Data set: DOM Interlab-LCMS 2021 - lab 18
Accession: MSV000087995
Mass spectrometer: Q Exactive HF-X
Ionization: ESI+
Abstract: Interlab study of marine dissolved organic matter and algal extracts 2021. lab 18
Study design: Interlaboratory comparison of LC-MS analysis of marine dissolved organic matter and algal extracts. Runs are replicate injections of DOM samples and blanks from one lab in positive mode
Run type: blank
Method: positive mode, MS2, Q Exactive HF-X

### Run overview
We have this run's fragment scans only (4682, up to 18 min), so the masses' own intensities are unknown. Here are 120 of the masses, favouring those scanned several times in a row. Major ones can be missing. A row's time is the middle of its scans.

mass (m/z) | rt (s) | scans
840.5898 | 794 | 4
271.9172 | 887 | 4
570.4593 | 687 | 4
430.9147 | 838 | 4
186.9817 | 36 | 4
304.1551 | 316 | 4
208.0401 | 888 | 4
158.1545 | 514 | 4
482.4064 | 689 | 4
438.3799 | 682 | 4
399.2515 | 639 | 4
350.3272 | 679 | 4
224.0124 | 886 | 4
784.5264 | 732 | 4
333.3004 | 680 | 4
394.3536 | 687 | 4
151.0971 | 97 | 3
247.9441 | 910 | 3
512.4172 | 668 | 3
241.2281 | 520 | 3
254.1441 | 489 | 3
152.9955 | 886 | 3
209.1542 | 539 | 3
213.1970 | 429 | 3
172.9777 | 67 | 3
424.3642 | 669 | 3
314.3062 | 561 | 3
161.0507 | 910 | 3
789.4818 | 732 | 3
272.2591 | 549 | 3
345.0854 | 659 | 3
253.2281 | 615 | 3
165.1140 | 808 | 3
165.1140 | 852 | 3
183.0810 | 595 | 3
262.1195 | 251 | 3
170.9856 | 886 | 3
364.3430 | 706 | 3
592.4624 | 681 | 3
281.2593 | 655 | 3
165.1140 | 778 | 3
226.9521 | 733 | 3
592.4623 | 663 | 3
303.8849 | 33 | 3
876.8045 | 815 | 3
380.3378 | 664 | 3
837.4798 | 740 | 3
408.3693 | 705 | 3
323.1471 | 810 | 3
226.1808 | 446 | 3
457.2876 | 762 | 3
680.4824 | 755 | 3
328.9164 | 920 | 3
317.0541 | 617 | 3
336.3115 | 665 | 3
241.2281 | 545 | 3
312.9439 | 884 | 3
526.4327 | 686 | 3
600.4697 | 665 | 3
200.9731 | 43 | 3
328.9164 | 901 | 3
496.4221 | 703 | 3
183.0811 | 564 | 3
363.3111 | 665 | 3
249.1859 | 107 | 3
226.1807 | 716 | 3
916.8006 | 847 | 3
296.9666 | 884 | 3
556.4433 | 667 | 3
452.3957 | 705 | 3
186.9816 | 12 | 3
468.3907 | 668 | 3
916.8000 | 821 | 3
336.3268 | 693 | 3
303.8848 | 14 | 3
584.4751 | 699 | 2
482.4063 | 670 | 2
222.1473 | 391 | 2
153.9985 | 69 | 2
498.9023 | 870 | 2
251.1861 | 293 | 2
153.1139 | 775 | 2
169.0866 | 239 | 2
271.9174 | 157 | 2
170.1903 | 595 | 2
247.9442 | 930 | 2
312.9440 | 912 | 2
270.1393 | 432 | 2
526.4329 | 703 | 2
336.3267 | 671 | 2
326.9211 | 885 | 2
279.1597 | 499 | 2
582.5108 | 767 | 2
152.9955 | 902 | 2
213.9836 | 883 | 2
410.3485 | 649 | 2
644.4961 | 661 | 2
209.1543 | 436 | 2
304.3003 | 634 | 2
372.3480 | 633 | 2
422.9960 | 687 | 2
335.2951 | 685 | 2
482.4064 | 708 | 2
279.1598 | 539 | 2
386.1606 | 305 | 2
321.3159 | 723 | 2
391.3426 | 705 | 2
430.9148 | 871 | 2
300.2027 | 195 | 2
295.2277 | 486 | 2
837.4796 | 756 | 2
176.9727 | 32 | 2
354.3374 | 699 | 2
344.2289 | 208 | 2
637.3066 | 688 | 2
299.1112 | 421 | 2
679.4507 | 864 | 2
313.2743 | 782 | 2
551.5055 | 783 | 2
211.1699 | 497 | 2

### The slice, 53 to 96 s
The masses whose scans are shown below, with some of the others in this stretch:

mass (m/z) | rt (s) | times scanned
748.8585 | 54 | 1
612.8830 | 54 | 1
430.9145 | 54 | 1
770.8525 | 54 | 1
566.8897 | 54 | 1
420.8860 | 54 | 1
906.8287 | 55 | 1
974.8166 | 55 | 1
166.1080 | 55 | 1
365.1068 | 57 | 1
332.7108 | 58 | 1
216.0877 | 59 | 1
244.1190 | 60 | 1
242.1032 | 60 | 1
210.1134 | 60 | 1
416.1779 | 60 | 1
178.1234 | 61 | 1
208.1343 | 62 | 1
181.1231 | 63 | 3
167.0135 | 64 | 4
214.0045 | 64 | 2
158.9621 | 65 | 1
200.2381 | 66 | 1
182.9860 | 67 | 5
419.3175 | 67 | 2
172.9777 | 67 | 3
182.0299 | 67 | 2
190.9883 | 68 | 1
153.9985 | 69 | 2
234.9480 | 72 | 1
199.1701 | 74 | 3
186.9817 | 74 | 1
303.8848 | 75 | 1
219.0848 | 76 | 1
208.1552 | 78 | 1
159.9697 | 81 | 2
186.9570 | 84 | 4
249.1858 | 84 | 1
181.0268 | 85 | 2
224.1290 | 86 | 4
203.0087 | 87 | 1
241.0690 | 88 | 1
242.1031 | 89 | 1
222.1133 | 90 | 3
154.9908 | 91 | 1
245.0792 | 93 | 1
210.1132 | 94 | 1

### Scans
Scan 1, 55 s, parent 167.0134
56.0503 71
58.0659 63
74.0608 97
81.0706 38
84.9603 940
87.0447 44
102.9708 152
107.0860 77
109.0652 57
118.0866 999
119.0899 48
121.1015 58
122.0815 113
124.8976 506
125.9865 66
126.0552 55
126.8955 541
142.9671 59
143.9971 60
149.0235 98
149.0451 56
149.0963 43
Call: Reads as inorganic or metal-containing ion. This scan alone may not settle the call.

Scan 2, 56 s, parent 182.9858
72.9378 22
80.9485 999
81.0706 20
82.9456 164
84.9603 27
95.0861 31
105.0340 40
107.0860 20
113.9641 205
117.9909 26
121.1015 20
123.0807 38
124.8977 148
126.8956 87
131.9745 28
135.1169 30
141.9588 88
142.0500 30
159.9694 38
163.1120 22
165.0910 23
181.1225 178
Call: Reads as inorganic or metal-containing ion.

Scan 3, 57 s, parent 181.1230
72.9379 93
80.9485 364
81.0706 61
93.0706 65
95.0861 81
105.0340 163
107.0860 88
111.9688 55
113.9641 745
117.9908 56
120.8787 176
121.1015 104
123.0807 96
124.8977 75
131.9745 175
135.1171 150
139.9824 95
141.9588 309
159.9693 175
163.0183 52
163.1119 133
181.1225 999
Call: Best ion formula, uncertain: C11H17O2+. Much of the strong signal is not assigned to this ion.

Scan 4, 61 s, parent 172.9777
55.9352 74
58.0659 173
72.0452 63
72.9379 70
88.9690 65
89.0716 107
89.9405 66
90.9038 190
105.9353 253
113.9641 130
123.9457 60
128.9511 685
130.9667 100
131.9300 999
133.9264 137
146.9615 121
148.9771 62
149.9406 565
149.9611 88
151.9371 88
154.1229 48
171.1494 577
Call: Reads as inorganic or metal-containing ion.

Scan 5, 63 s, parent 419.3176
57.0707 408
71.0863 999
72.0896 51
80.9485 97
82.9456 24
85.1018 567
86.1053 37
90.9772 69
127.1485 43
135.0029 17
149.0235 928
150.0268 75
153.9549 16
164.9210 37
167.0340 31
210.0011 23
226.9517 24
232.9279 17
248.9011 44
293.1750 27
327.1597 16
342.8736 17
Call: C26H43O4+; most likely C26H42O4 as [M+H]+. No structure assigned.
Peaks: 57.0707 = C4H9+; 71.0863 = C5H11+; 85.1018 = C6H13+; 127.1485 = C9H19+; 149.0235 = C8H5O3+

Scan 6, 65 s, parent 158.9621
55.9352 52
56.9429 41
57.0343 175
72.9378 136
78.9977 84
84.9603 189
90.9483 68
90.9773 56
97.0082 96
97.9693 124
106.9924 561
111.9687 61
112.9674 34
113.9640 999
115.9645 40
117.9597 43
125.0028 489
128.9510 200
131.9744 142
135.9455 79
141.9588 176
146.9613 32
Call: Reads as salt cluster ion.

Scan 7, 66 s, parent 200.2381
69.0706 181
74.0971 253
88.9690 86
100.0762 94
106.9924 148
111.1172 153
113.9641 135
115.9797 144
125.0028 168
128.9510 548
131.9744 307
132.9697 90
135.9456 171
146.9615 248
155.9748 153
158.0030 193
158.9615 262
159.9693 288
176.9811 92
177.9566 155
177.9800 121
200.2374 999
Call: Best ion formula, uncertain: C13H30N+. Much of the strong signal is not assigned to this ion.

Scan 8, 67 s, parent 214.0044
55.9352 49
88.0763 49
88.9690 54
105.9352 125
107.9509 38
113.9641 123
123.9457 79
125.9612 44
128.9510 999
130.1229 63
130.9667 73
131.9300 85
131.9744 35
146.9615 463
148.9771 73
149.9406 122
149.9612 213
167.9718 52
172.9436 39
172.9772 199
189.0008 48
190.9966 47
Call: Reads as inorganic or metal-containing ion.

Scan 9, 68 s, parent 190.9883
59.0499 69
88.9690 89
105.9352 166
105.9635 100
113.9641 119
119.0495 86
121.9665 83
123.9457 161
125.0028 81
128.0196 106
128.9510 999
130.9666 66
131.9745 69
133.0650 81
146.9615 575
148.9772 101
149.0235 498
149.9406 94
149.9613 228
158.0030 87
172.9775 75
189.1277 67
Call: Reads as inorganic or metal-containing ion.

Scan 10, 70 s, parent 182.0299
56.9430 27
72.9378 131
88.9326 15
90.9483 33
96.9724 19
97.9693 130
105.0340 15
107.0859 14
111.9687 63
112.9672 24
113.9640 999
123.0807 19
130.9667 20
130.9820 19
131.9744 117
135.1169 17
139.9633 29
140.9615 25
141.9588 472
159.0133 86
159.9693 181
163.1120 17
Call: Reads as inorganic or metal-containing ion.

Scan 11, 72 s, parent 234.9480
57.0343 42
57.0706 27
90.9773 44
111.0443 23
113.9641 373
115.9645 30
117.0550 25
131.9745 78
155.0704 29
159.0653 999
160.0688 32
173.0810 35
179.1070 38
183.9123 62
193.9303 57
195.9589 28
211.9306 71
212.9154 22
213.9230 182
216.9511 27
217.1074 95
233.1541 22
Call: Likely iron adduct ion: FeC9H6NOCl+.

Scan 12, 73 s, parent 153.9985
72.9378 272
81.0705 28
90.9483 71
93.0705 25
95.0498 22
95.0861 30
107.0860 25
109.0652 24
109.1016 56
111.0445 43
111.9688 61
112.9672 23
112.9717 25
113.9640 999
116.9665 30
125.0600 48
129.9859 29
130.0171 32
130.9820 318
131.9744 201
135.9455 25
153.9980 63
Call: Reads as inorganic or metal-containing ion. This scan alone may not settle the call.

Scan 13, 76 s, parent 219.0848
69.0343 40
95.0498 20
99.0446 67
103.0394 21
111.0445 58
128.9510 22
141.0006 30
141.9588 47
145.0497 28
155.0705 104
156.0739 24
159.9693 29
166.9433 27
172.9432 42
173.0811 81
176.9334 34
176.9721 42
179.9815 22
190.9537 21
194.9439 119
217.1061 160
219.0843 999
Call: Small ions: 155.0705 C8H11O3+, 95.0498 C6H7O+, 69.0343 C4H5O+.

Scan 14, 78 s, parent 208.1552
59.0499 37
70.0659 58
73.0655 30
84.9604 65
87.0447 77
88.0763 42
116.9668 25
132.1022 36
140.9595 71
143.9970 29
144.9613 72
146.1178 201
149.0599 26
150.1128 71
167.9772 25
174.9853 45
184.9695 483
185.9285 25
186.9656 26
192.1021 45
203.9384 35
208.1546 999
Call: Best ion formula, uncertain: C9H22NO4+. This ion alone may not settle the call.

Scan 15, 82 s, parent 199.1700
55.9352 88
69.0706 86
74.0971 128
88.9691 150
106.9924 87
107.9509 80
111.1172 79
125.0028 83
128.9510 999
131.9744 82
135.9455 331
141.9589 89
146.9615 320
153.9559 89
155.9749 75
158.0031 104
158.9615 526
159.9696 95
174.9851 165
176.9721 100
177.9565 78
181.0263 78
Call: C12H23O2+; most likely C12H22O2 as [M+H]+. No structure assigned. Much of the strong signal is not assigned to this ion.

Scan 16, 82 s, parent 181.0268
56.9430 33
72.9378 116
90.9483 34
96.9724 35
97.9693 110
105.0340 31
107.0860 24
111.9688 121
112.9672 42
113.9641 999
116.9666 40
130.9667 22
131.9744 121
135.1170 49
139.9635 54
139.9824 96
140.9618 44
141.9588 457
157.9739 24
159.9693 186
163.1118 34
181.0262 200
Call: Reads as inorganic or metal-containing ion.

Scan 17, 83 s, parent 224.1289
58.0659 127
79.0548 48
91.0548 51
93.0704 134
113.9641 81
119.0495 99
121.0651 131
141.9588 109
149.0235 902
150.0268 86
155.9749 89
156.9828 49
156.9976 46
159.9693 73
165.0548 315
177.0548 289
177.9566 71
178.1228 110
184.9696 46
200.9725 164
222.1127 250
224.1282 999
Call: Best ion formula, uncertain: C12H18NO3+. This spectrum alone may not be enough to confirm it.

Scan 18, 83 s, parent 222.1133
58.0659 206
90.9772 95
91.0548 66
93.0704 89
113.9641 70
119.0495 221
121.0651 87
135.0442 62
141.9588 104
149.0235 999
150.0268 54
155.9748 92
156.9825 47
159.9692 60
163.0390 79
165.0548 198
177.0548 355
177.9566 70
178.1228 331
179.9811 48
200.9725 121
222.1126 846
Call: Composition C12H16NO3+; not identified further.
Candidates for C12H16NO3 [M]+, with the chance of each: C[N+](C)(C)CC(=O)c1ccc(C(=O)O)cc1 (in silico) 0.10; [2-(1,3-benzodioxol-5-yl)-2-oxoethyl]-trimethylazanium, C[N+](C)(C)CC(=O)c1ccc2c(c1)OCO2 0.03; something else 0.87
Peaks: 58.0659 = C3H8N+ (C9H8O3 lost); 91.0548 = C7H7+ (C5H9NO3 lost); 93.0704 = C7H9+ (C5H7NO3 lost); 119.0495 = C8H7O+ (C4H9NO2 lost); 121.0651 = C8H9O+ (C4H7NO2 lost); 135.0442 = C8H7O2+ (C4H9NO lost); 149.0235 = C8H5O3+ (C4H11N lost); 163.0390 = C9H7O3+ (C3H9N lost); 165.0548 = C9H9O3+ (C3H7N lost); 177.0548 = C10H9O3+ (C2H7N lost); 178.1228 = C11H16NO+ (CO2 lost); 222.1126 = C12H16NO3+ precursor

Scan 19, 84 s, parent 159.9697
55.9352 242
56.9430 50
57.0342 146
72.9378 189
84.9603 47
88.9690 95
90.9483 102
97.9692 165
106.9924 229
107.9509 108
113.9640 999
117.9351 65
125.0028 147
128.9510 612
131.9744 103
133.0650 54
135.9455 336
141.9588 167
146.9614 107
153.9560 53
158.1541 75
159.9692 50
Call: Reads as inorganic or metal-containing ion.

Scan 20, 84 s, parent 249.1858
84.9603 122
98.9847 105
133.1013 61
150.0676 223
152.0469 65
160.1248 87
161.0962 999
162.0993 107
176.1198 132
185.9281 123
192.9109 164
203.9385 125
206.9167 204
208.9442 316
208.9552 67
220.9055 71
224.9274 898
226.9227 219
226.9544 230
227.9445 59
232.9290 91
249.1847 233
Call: Best ion formula, uncertain: C16H25O2+. Much of the strong signal is not assigned to this ion.

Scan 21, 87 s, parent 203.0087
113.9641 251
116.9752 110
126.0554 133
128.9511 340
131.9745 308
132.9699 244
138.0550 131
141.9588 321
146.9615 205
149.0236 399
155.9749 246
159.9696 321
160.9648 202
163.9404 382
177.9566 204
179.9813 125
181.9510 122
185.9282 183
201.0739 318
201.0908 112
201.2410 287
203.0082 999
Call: Reads as inorganic or metal-containing ion.

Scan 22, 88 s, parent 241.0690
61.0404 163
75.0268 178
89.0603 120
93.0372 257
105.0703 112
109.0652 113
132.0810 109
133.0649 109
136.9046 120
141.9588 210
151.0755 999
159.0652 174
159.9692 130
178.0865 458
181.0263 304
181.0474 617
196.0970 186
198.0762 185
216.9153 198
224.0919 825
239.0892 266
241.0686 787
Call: C9H14NaO6+; most likely C9H14O6 as [M+Na]+. No structure assigned. Much of the strong signal is not assigned to this ion.

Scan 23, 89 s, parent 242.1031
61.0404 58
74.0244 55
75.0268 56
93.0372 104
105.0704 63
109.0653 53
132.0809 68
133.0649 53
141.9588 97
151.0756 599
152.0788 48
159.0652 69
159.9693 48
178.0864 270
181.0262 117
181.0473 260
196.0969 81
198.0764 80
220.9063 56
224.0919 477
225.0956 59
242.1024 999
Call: C11H16NO5+; most likely C11H15NO5 as [M+H]+. No structure assigned. Likely class: Carboxylic acids and derivatives.
Candidates for C11H15NO5 [M+H]+, with the chance of each: CC(=CC=O)C1CNC(C(=O)O)C1CC(=O)O 0.30; something else 0.70
Peaks: 74.0244 = C2H4NO2+ (C9H12O3 lost); 105.0704 = C8H9+ (C3H7NO5 lost); 109.0653 = C7H9O+ (C4H7NO4 lost); 132.0809 = C9H10N+ (C2H6O5 lost); 133.0649 = C9H9O+ (C2H7NO4 lost); 151.0756 = C9H11O2+ (C2H5NO3 lost); 159.0652 = C7H11O4+ (C4H5NO lost); 178.0864 = C10H12NO2+ (CH2O2 + H2O lost); 196.0969 = C10H14NO3+ (CH2O2 lost); 198.0764 = C9H12NO4+ (C2H4O lost); 224.0919 = C11H14NO4+ (H2O lost); 242.1024 = C11H16NO5+ precursor

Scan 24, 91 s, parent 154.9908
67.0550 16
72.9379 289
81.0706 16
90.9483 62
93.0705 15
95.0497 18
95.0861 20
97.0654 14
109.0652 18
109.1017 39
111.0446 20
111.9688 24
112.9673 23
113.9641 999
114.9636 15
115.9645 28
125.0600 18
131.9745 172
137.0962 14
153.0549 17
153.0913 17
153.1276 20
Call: Reads as inorganic or metal-containing ion.

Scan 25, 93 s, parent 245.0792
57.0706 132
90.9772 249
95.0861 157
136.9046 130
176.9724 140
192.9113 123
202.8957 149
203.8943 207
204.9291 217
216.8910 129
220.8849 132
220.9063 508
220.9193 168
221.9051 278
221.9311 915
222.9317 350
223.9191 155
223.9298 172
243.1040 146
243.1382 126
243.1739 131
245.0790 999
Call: Composition C12H14NaO4+; not identified further. This ion alone may not settle the call. Much of the strong signal is not assigned to this ion.

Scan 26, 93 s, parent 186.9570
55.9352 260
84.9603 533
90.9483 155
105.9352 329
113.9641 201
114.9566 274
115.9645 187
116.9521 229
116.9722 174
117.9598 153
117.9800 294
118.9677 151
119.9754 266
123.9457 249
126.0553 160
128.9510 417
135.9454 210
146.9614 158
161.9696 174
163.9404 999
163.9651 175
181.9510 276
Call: Reads as inorganic or metal-containing ion.

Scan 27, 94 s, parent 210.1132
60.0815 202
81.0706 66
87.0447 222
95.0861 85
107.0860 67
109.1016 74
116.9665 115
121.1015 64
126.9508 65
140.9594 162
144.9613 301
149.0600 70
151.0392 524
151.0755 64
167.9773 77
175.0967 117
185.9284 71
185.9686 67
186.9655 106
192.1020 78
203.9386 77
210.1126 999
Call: Composition C11H16NO3+; not identified further.
Peaks: 60.0815 = C3H10N+ (C8H6O3 lost); 81.0706 = C6H9+ (C5H7NO3 lost); 87.0447 = C4H7O2+ (C7H9NO lost); 95.0861 = C7H11+ (C4H5NO3 lost); 107.0860 = C8H11+ (C3H5NO3 lost); 109.1016 = C8H13+ (C3H3NO3 lost); 121.1015 = C9H13+ (C2H3NO3 lost); 149.0600 = C9H9O2+ (C2H7NO lost); 151.0392 = C8H7O3+ (C3H9N lost); 151.0755 = C9H11O2+ (C2H5NO lost); 192.1020 = C11H14NO2+ (H2O lost); 210.1126 = C11H16NO3+ precursor

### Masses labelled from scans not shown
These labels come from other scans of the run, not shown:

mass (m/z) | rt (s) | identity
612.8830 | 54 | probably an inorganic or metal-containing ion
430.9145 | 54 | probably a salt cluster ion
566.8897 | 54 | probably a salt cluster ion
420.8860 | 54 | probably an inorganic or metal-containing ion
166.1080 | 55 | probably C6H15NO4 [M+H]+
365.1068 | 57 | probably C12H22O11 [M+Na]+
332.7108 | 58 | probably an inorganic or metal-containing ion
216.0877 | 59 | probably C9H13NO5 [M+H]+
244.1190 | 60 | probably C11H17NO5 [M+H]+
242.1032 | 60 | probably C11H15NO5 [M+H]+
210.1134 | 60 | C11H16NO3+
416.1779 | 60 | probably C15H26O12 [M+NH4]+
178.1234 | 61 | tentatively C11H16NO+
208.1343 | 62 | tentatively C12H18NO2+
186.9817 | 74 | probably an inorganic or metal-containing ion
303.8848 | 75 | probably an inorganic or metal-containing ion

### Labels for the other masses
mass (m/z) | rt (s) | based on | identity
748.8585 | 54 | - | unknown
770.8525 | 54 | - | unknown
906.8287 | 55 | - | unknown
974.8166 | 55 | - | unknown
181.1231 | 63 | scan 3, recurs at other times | tentatively C11H17O2+ (the spectrum may be mixed) (perhaps background, or a peak's tail)
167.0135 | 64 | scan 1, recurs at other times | probably an inorganic or metal-containing ion (perhaps background, or a peak's tail)
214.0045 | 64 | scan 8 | probably an inorganic or metal-containing ion
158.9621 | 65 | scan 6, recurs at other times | probably a salt cluster ion (perhaps background, or a peak's tail)
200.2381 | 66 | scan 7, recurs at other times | tentatively C13H30N+ (the spectrum may be mixed) (perhaps background, or a peak's tail)
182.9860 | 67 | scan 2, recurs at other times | probably an inorganic or metal-containing ion (perhaps background, or a peak's tail)
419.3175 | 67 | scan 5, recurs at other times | probably C26H42O4 [M+H]+ (perhaps background, or a peak's tail)
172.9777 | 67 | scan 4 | probably an inorganic or metal-containing ion
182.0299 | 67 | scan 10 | probably an inorganic or metal-containing ion
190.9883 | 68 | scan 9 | probably an inorganic or metal-containing ion
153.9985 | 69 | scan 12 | probably an inorganic or metal-containing ion
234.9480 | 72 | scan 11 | probably an iron adduct ion
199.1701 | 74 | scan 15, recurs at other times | probably C12H22O2 [M+H]+ (the spectrum may be mixed) (perhaps background, or a peak's tail)
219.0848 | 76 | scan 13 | unknown
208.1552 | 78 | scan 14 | tentatively C9H22NO4+
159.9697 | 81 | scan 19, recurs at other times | probably an inorganic or metal-containing ion (perhaps background, or a peak's tail)
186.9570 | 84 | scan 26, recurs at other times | probably an inorganic or metal-containing ion (perhaps background, or a peak's tail)
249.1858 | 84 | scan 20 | tentatively C16H25O2+ (the spectrum may be mixed)
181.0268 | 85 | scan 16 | probably an inorganic or metal-containing ion
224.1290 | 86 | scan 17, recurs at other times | tentatively C12H18NO3+ (perhaps background, or a peak's tail)
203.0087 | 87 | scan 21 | probably an inorganic or metal-containing ion
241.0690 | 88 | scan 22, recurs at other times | probably C9H14O6 [M+Na]+ (the spectrum may be mixed) (perhaps background, or a peak's tail)
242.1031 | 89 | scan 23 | probably C11H15NO5 [M+H]+
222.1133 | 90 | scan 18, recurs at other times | C12H16NO3+ (perhaps background, or a peak's tail)
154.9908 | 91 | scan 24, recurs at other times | probably an inorganic or metal-containing ion (perhaps background, or a peak's tail)
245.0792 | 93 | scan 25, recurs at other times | probably C12H14NaO4+ (the spectrum may be mixed) (perhaps background, or a peak's tail)
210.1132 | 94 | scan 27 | C11H16NO3+